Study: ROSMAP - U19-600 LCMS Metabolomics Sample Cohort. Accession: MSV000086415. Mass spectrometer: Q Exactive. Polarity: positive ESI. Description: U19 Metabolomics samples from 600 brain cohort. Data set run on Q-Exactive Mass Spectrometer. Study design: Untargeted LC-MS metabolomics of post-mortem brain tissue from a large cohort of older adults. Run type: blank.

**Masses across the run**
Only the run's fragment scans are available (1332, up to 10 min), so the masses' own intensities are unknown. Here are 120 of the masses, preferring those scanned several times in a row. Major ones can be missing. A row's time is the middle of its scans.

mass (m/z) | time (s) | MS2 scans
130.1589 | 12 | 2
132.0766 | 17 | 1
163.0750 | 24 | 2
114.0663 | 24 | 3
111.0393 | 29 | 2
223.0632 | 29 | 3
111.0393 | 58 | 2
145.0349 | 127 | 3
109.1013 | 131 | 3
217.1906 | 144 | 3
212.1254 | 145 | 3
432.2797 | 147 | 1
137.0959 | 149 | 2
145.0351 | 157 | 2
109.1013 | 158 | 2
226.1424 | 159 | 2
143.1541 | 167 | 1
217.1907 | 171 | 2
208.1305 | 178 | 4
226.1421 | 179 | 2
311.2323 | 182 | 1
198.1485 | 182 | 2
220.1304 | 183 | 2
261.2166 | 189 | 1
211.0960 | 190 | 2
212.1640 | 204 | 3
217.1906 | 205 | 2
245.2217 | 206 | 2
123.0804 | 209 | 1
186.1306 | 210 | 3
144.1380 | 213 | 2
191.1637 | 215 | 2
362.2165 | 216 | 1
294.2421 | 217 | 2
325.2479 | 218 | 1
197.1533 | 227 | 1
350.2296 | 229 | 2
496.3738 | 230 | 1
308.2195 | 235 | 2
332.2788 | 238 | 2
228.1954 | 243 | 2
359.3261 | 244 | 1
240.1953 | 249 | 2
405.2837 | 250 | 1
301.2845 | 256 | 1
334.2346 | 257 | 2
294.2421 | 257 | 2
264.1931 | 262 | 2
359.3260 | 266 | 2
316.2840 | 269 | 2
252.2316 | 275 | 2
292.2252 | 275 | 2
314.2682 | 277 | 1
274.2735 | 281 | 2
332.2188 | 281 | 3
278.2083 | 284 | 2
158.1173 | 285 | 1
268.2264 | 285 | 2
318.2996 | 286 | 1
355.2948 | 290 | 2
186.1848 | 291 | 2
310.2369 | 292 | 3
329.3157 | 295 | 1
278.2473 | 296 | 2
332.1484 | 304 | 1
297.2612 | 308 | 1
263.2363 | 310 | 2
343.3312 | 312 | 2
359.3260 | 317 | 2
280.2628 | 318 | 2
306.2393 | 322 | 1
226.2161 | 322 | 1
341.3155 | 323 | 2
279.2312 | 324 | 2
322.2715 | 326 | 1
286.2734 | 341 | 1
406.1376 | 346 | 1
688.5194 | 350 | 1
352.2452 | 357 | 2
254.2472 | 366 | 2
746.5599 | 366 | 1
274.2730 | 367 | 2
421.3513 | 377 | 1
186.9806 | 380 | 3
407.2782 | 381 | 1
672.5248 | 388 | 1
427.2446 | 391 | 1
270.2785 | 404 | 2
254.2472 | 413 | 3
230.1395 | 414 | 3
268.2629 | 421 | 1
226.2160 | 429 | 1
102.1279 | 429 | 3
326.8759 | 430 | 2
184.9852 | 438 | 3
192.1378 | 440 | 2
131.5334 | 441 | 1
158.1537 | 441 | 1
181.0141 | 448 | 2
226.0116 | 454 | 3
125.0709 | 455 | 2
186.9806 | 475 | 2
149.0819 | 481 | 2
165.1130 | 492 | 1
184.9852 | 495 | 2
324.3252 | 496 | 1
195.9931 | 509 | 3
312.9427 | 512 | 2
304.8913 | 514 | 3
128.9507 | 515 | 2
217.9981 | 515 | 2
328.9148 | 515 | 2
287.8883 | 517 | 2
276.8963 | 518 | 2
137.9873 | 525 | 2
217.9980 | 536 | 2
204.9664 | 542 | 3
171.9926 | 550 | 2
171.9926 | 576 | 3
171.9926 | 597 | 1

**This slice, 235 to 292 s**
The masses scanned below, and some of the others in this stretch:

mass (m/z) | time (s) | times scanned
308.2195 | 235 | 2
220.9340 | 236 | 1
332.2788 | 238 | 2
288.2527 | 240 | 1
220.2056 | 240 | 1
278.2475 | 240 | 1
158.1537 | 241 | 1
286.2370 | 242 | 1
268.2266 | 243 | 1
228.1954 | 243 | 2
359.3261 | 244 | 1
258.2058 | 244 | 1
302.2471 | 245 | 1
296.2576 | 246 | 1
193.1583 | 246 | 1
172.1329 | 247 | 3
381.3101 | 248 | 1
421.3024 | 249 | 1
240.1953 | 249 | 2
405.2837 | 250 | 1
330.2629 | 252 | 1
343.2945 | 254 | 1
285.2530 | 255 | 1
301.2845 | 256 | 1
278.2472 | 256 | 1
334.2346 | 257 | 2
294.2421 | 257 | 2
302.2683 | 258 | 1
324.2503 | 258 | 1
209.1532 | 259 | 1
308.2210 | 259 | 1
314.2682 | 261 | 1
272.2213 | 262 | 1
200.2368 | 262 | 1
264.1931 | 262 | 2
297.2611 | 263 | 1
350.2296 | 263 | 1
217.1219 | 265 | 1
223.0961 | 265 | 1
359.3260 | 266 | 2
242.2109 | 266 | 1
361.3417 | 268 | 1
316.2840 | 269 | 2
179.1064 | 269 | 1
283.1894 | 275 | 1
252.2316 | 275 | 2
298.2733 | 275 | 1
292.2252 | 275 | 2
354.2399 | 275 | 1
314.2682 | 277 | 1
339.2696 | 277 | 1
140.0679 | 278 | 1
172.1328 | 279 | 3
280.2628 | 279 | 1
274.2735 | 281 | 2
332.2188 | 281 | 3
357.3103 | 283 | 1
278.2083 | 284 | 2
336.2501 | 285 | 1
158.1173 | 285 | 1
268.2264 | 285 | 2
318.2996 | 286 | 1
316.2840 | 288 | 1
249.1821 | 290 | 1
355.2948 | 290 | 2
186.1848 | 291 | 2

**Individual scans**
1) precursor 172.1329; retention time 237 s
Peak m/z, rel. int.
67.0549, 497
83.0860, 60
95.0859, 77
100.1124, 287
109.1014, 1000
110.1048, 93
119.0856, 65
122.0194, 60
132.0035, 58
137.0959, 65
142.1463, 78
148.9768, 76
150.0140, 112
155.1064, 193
Composition C9H18NO2+; not identified further.
Peaks: 155.1064 C9H15O2+ (NH3 lost) | 137.0959 C9H13O+ (H2O + NH3 lost) | 119.0856 C9H11+ (2 H2O + NH3 lost) | 109.1014 C8H13+ (CH5NO2 lost) | 95.0859 C7H11+ (C2H7NO2 lost) | 83.0860 C6H11+ (C3H7NO2 lost) | 67.0549 C5H7+

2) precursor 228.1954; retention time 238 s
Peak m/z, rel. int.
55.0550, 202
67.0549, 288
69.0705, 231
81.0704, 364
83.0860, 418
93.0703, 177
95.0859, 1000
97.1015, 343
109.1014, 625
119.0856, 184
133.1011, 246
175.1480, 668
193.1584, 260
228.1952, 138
Composition C13H26NO2+; not identified further. Likely class: Fatty Acyls.
Peaks: 228.1952 C13H26NO2+ precursor | 193.1584 C13H21O+ (H2O + NH3 lost) | 175.1480 C13H19+ (2 H2O + NH3 lost) | 133.1011 C10H13+ | 119.0856 C9H11+ | 109.1014 C8H13+ | 97.1015 C7H13+ | 95.0859 C7H11+ | 93.0703 C7H9+ | 83.0860 C6H11+ | 81.0704 C6H9+ | 69.0705 C5H9+ | 67.0549 C5H7+ | 55.0550 C4H7+

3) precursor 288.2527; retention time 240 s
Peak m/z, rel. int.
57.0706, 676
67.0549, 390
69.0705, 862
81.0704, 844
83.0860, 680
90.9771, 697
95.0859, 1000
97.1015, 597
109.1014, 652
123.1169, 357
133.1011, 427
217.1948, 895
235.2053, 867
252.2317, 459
Composition C16H34NO3+; not identified further.
Peaks: 252.2317 C16H30NO+ (2 H2O lost) | 235.2053 C16H27O+ (2 H2O + NH3 lost) | 217.1948 C16H25+ | 133.1011 C10H13+ | 123.1169 C9H15+ | 109.1014 C8H13+ | 97.1015 C7H13+ | 95.0859 C7H11+ | 83.0860 C6H11+ | 81.0704 C6H9+ | 69.0705 C5H9+ | 67.0549 C5H7+ | 57.0706 C4H9+

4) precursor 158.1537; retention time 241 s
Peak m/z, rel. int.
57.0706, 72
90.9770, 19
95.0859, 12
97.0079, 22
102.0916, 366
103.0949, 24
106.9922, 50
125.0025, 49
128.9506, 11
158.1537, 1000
Composition C9H20NO+; not identified further.
Peaks: 158.1537 C9H20NO+ precursor | 102.0916 C5H12NO+ (C4H8 lost) | 57.0706 C4H9+

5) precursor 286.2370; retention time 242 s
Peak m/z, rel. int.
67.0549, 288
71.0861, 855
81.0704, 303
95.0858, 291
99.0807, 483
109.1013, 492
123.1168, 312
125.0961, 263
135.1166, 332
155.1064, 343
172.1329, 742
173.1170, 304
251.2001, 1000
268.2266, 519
Composition C16H32NO3+; not identified further.
Peaks: 268.2266 C16H30NO2+ (H2O lost) | 251.2001 C16H27O2+ (H2O + NH3 lost) | 173.1170 C9H17O3+ | 172.1329 C9H18NO2+ | 155.1064 C9H15O2+ | 135.1166 C10H15+ | 125.0961 C8H13O+ | 123.1168 C9H15+ | 109.1013 C8H13+ | 99.0807 C6H11O+ | 95.0858 C7H11+ | 81.0704 C6H9+ | 71.0861 C5H11+ | 67.0549 C5H7+

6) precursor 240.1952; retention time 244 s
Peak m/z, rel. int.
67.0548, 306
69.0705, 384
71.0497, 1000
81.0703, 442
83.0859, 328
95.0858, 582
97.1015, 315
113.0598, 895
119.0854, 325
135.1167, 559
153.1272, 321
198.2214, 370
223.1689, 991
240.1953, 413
Composition C14H26NO2+; not identified further.
Peaks: 240.1953 C14H26NO2+ precursor | 223.1689 C14H23O2+ (NH3 lost) | 153.1272 C10H17O+ (C4H9NO lost) | 135.1167 C10H15+ | 119.0854 C9H11+ | 113.0598 C6H9O2+ | 97.1015 C7H13+ | 95.0858 C7H11+ | 83.0859 C6H11+ | 81.0703 C6H9+ | 71.0497 C4H7O+ | 69.0705 C5H9+ | 67.0548 C5H7+

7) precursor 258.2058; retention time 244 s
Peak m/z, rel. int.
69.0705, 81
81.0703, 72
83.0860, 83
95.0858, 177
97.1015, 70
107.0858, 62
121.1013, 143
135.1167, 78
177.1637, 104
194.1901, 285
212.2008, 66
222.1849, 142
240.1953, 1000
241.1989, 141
Likely formula C14H27NO3 ([M+H]+, ion C14H28NO3+). Likely class: Fatty Acyls.
Possible structures for C14H27NO3 [M+H]+ (probability): 14-amino-14-oxotetradecanoic acid, NC(=O)CCCCCCCCCCCCC(=O)O (in silico) (0.16) | not listed (0.84)
Peaks: 240.1953 C14H26NO2+ (H2O lost) | 222.1849 C14H24NO+ (2 H2O lost) | 212.2008 C13H26NO+ (CH2O2 lost) | 194.1901 C13H24N+ (CH2O2 + H2O lost) | 177.1637 C13H21+ | 135.1167 C10H15+ | 121.1013 C9H13+ | 107.0858 C8H11+ | 97.1015 C7H13+ | 95.0858 C7H11+ | 83.0860 C6H11+ | 81.0703 C6H9+ | 69.0705 C5H9+

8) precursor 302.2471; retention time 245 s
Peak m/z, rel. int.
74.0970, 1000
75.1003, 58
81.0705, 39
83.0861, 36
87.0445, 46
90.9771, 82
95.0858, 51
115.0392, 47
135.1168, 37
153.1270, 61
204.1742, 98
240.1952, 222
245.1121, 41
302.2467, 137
Best ion formula, uncertain: C20H32NO+.
Peaks: 302.2467 C20H32NO+ precursor | 204.1742 C14H22N+ (C6H10O lost) | 153.1270 C10H17O+ | 95.0858 C7H11+ | 74.0970 C4H12N+

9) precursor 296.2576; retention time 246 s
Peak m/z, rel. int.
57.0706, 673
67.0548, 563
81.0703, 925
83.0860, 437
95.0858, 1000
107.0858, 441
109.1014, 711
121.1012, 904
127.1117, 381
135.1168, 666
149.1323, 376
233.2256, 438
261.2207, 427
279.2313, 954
Composition C18H34NO2+; not identified further.
Peaks: 279.2313 C18H31O2+ (NH3 lost) | 261.2207 C18H29O+ (H2O + NH3 lost) | 149.1323 C11H17+ | 135.1168 C10H15+ | 127.1117 C8H15O+ | 121.1012 C9H13+ | 109.1014 C8H13+ | 107.0858 C8H11+ | 95.0858 C7H11+ | 83.0860 C6H11+ | 81.0703 C6H9+ | 67.0548 C5H7+ | 57.0706 C4H9+

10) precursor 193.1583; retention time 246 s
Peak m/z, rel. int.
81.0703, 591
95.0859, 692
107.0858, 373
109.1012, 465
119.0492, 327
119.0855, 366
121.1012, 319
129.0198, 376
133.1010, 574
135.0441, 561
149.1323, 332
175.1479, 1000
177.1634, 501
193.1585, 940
Composition C13H21O+; not identified further. May be an in-source fragment.
Peaks: 193.1585 C13H21O+ precursor | 175.1479 C13H19+ (H2O lost) | 149.1323 C11H17+ (C2H4O lost) | 133.1010 C10H13+ (C3H8O lost) | 121.1012 C9H13+ (C4H8O lost) | 119.0855 C9H11+ (C4H10O lost) | 109.1012 C8H13+ (C5H8O lost) | 107.0858 C8H11+ (C5H10O lost) | 95.0859 C7H11+ (C6H10O lost) | 81.0703 C6H9+

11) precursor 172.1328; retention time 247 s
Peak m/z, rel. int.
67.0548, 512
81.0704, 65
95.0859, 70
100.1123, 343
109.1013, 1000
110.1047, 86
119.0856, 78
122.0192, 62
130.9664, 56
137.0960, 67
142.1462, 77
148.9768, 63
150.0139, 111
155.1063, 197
Composition C9H18NO2+; not identified further.
Peaks: 155.1063 C9H15O2+ (NH3 lost) | 137.0960 C9H13O+ (H2O + NH3 lost) | 119.0856 C9H11+ (2 H2O + NH3 lost) | 109.1013 C8H13+ (CH5NO2 lost) | 95.0859 C7H11+ (C2H7NO2 lost) | 81.0704 C6H9+ (C3H9NO2 lost) | 67.0548 C5H7+

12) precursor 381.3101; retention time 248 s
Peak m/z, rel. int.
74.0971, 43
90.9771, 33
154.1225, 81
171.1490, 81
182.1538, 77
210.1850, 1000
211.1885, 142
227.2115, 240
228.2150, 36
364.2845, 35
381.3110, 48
Likely formula C22H40N2O3 ([M+H]+, ion C22H41N2O3+).
Peaks: 381.3110 C22H41N2O3+ precursor | 227.2115 C13H27N2O+ | 210.1850 C13H24NO+ | 182.1538 C11H20NO+ | 171.1490 C9H19N2O+ | 154.1225 C9H16NO+ | 74.0971 C4H12N+

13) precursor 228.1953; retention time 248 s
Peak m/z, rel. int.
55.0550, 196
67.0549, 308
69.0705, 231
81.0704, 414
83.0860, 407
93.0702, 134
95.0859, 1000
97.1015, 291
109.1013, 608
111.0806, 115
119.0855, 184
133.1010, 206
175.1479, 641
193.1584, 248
Composition C13H26NO2+; not identified further. Likely class: Fatty Acyls.
Peaks: 193.1584 C13H21O+ (H2O + NH3 lost) | 175.1479 C13H19+ (2 H2O + NH3 lost) | 133.1010 C10H13+ | 119.0855 C9H11+ | 111.0806 C7H11O+ | 109.1013 C8H13+ | 97.1015 C7H13+ | 95.0859 C7H11+ | 93.0702 C7H9+ | 83.0860 C6H11+ | 81.0704 C6H9+ | 69.0705 C5H9+ | 67.0549 C5H7+ | 55.0550 C4H7+

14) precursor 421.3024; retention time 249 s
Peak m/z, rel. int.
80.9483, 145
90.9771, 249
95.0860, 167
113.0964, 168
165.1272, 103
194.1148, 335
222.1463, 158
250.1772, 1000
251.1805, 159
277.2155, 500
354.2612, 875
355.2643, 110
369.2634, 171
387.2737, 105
By mass alone: 165.1272 C11H17O+, 113.0964 C7H13O+, 95.0860 C7H11+.

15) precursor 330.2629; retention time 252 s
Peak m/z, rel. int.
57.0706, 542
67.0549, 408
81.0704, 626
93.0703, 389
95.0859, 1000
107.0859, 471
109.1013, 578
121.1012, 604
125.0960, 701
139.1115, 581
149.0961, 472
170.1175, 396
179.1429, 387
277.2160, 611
Composition C18H36NO4+; not identified further.
Peaks: 277.2160 C18H29O2+ (2 H2O + NH3 lost) | 179.1429 C12H19O+ | 170.1175 C9H16NO2+ | 149.0961 C10H13O+ | 139.1115 C9H15O+ | 125.0960 C8H13O+ | 121.1012 C9H13+ | 109.1013 C8H13+ | 107.0859 C8H11+ | 95.0859 C7H11+ | 93.0703 C7H9+ | 81.0704 C6H9+ | 67.0549 C5H7+ | 57.0706 C4H9+

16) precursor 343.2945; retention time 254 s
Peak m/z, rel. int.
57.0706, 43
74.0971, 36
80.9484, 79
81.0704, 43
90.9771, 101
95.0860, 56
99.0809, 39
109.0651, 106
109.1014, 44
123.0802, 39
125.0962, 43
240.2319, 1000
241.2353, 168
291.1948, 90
C19H39N2O3, [M]+: Lauramidopropyl betaine or an isomer (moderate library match). [N+](C)(C)(CCCNC(=O)CCCCCCCCCCC)CC(=O)O Chain, branch and double-bond positions are not determined. Class: Organic acids and derivatives / Carboxylic acids and derivatives.
Peaks: 240.2319 C15H30NO+ | 109.1014 C8H13+ | 95.0860 C7H11+ | 57.0706 C4H9+

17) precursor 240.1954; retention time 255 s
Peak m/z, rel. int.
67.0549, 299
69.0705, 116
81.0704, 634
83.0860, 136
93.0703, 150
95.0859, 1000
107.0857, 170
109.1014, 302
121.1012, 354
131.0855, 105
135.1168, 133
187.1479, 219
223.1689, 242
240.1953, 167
Appears at about the same time as scan 7, and together they fit one molecule, C14H27NO3, as [M+H]+ there and [M+H-H2O]+ here. That would make the ion C14H26NO2+.
Peaks: 240.1953 C14H26NO2+ precursor | 223.1689 C14H23O2+ (NH3 lost) | 187.1479 C14H19+ (2 H2O + NH3 lost) | 135.1168 C10H15+ | 131.0855 C10H11+ | 121.1012 C9H13+ | 109.1014 C8H13+ | 107.0857 C8H11+ | 95.0859 C7H11+ | 93.0703 C7H9+ | 83.0860 C6H11+ | 81.0704 C6H9+ | 69.0705 C5H9+ | 67.0549 C5H7+

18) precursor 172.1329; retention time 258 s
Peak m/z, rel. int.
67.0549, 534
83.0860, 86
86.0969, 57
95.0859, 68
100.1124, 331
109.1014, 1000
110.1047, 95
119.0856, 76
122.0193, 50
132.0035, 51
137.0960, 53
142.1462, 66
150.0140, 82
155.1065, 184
Composition C9H18NO2+; not identified further.
Peaks: 155.1065 C9H15O2+ (NH3 lost) | 137.0960 C9H13O+ (H2O + NH3 lost) | 119.0856 C9H11+ (2 H2O + NH3 lost) | 109.1014 C8H13+ (CH5NO2 lost) | 95.0859 C7H11+ (C2H7NO2 lost) | 83.0860 C6H11+ (C3H7NO2 lost) | 67.0549 C5H7+

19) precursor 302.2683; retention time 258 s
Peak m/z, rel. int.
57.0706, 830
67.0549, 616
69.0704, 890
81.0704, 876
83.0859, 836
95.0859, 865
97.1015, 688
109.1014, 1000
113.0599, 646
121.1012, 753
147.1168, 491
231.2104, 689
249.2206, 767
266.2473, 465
Composition C17H36NO3+; not identified further.
Peaks: 266.2473 C17H32NO+ (2 H2O lost) | 231.2104 C17H27+ | 147.1168 C11H15+ | 121.1012 C9H13+ | 113.0599 C6H9O2+ | 109.1014 C8H13+ | 97.1015 C7H13+ | 95.0859 C7H11+ | 83.0859 C6H11+ | 81.0704 C6H9+ | 69.0704 C5H9+ | 67.0549 C5H7+ | 57.0706 C4H9+

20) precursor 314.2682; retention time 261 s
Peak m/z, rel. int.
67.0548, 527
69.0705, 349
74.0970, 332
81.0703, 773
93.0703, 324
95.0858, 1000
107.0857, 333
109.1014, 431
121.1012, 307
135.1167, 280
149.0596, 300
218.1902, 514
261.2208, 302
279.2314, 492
Composition C18H36NO3+; not identified further.
Peaks: 279.2314 C18H31O2+ (H2O + NH3 lost) | 261.2208 C18H29O+ (2 H2O + NH3 lost) | 218.1902 C15H24N+ | 135.1167 C10H15+ | 121.1012 C9H13+ | 109.1014 C8H13+ | 107.0857 C8H11+ | 95.0858 C7H11+ | 93.0703 C7H9+ | 81.0703 C6H9+ | 69.0705 C5H9+ | 67.0548 C5H7+

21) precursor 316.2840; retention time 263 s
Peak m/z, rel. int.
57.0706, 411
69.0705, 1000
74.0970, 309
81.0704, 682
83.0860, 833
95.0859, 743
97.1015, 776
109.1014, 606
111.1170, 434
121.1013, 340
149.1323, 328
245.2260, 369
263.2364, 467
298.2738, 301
Composition C18H38NO3+; not identified further.
Peaks: 298.2738 C18H36NO2+ (H2O lost) | 263.2364 C18H31O+ (2 H2O + NH3 lost) | 245.2260 C18H29+ | 149.1323 C11H17+ | 121.1013 C9H13+ | 111.1170 C8H15+ | 109.1014 C8H13+ | 97.1015 C7H13+ | 95.0859 C7H11+ | 83.0860 C6H11+ | 81.0704 C6H9+ | 69.0705 C5H9+ | 57.0706 C4H9+

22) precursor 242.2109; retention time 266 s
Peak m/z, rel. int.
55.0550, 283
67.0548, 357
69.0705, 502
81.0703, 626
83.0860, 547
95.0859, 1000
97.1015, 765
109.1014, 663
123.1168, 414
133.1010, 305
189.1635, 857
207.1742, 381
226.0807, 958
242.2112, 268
Composition C14H28NO2+; not identified further.
Peaks: 242.2112 C14H28NO2+ precursor | 207.1742 C14H23O+ (H2O + NH3 lost) | 189.1635 C14H21+ (2 H2O + NH3 lost) | 133.1010 C10H13+ | 123.1168 C9H15+ | 109.1014 C8H13+ | 97.1015 C7H13+ | 95.0859 C7H11+ | 83.0860 C6H11+ | 81.0703 C6H9+ | 69.0705 C5H9+ | 67.0548 C5H7+ | 55.0550 C4H7+

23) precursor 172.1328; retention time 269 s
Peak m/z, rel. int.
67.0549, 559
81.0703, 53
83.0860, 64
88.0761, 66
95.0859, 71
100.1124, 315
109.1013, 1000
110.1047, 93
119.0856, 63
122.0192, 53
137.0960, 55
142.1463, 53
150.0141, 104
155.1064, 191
Composition C9H18NO2+; not identified further.
Peaks: 155.1064 C9H15O2+ (NH3 lost) | 137.0960 C9H13O+ (H2O + NH3 lost) | 119.0856 C9H11+ (2 H2O + NH3 lost) | 109.1013 C8H13+ (CH5NO2 lost) | 95.0859 C7H11+ (C2H7NO2 lost) | 83.0860 C6H11+ (C3H7NO2 lost) | 81.0703 C6H9+ (C3H9NO2 lost) | 67.0549 C5H7+

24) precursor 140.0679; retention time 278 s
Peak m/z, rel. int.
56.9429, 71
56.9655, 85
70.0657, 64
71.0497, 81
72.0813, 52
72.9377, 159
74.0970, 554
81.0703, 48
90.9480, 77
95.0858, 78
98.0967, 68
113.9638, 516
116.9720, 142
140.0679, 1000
By mass alone: 72.0813 C4H10N+, 71.0497 C4H7O+, 70.0657 C4H8N+.

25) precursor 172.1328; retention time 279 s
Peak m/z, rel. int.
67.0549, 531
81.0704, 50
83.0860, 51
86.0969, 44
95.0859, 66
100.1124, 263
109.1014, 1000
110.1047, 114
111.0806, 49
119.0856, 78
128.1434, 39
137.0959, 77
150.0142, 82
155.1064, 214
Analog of FA 9:2; mass difference +17.0265, +H3N. That gives C9H18NO2+. The link is tentative.
Peaks: 155.1064 C9H15O2+ (NH3 lost) | 137.0959 C9H13O+ (H2O + NH3 lost) | 119.0856 C9H11+ (2 H2O + NH3 lost) | 111.0806 C7H11O+ (C2H7NO lost) | 109.1014 C8H13+ (CH5NO2 lost) | 100.1124 C6H14N+ (C3H4O2 lost) | 95.0859 C7H11+ (C2H7NO2 lost) | 86.0969 C5H12N+ (C4H6O2 lost) | 83.0860 C6H11+ (C3H7NO2 lost) | 81.0704 C6H9+ (C3H9NO2 lost) | 67.0549 C5H7+

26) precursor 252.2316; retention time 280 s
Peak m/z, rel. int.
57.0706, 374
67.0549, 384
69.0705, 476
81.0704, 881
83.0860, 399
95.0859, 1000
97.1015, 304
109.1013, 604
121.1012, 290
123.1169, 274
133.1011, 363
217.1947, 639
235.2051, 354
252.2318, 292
Composition C16H30NO+; not identified further. Likely class: Fatty Acyls.
Peaks: 252.2318 C16H30NO+ precursor | 235.2051 C16H27O+ (NH3 lost) | 217.1947 C16H25+ (H2O + NH3 lost) | 133.1011 C10H13+ | 123.1169 C9H15+ | 121.1012 C9H13+ | 109.1013 C8H13+ | 97.1015 C7H13+ | 95.0859 C7H11+ | 83.0860 C6H11+ | 81.0704 C6H9+ | 69.0705 C5H9+ | 67.0549 C5H7+ | 57.0706 C4H9+

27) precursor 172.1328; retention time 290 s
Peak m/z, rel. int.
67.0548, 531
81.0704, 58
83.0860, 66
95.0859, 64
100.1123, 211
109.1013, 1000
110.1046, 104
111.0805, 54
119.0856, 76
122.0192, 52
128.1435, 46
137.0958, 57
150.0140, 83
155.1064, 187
Level 3: related to FA 9:2, with +H3N (+17.0265 Da). Ion formula C9H18NO2+. The link is tentative.
Peaks: 155.1064 C9H15O2+ (NH3 lost) | 137.0958 C9H13O+ (H2O + NH3 lost) | 119.0856 C9H11+ (2 H2O + NH3 lost) | 111.0805 C7H11O+ (C2H7NO lost) | 109.1013 C8H13+ (CH5NO2 lost) | 100.1123 C6H14N+ (C3H4O2 lost) | 95.0859 C7H11+ (C2H7NO2 lost) | 83.0860 C6H11+ (C3H7NO2 lost) | 81.0704 C6H9+ (C3H9NO2 lost) | 67.0548 C5H7+

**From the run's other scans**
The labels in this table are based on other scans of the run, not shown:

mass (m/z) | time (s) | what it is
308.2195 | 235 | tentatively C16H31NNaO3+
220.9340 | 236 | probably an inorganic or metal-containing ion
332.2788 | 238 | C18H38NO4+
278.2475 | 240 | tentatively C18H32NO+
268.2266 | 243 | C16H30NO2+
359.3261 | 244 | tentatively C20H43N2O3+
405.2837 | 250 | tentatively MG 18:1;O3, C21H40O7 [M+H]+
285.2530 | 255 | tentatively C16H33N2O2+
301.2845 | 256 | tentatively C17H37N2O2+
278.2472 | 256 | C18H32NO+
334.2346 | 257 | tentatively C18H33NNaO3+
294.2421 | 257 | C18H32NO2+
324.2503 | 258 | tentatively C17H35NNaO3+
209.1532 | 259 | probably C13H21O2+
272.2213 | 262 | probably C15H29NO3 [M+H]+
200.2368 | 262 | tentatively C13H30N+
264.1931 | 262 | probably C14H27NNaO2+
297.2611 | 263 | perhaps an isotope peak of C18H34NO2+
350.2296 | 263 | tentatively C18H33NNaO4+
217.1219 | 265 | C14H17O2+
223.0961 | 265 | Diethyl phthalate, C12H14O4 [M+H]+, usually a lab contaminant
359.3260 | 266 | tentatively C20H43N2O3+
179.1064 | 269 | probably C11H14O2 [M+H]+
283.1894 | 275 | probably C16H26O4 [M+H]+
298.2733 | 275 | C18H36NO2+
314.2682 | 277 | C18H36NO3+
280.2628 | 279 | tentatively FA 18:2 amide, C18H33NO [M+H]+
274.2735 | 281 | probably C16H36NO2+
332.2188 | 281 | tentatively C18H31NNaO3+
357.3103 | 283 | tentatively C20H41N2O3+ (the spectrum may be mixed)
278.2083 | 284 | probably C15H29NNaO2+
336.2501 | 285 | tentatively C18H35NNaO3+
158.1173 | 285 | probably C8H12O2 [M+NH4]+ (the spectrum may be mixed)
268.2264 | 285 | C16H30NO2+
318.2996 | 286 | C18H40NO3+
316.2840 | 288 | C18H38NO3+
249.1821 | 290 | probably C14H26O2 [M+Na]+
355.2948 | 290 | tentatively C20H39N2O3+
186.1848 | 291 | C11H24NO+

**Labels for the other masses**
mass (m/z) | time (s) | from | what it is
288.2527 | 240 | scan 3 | C16H34NO3+
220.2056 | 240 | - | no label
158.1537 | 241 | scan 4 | C9H20NO+
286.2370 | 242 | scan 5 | C16H32NO3+
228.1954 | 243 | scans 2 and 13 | C13H26NO2+
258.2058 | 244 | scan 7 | probably C14H27NO3 [M+H]+
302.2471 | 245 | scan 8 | tentatively C20H32NO+
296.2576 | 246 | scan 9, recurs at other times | C18H34NO2+ (perhaps background, or a peak's tail)
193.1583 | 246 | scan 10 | C13H21O+
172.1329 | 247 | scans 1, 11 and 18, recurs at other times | C9H18NO2+ (perhaps background, or a peak's tail)
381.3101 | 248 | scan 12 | probably C22H40N2O3 [M+H]+
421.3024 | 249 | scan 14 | no label
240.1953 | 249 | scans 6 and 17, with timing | probably [M+H-H2O]+ of the molecule that gives 258.2058 (C14H27NO3)
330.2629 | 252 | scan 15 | C18H36NO4+
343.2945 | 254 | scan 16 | tentatively Lauramidopropyl betaine or an isomer, C19H39N2O3 [M]+, usually a lab contaminant
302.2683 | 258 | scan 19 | C17H36NO3+
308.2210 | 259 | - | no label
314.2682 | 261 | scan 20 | C18H36NO3+
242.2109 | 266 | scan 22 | C14H28NO2+
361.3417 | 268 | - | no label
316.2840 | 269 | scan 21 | C18H38NO3+
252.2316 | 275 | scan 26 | C16H30NO+
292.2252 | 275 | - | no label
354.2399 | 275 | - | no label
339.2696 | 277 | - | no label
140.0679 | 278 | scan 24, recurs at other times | no label (perhaps background, or a peak's tail)
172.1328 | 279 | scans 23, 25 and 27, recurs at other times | C9H18NO2+ (perhaps background, or a peak's tail)

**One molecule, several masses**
- At 244 s, 2 masses probably come from one molecule, C14H27NO3: 258.2058 [M+H]+ and 240.1953 [M+H-H2O]+.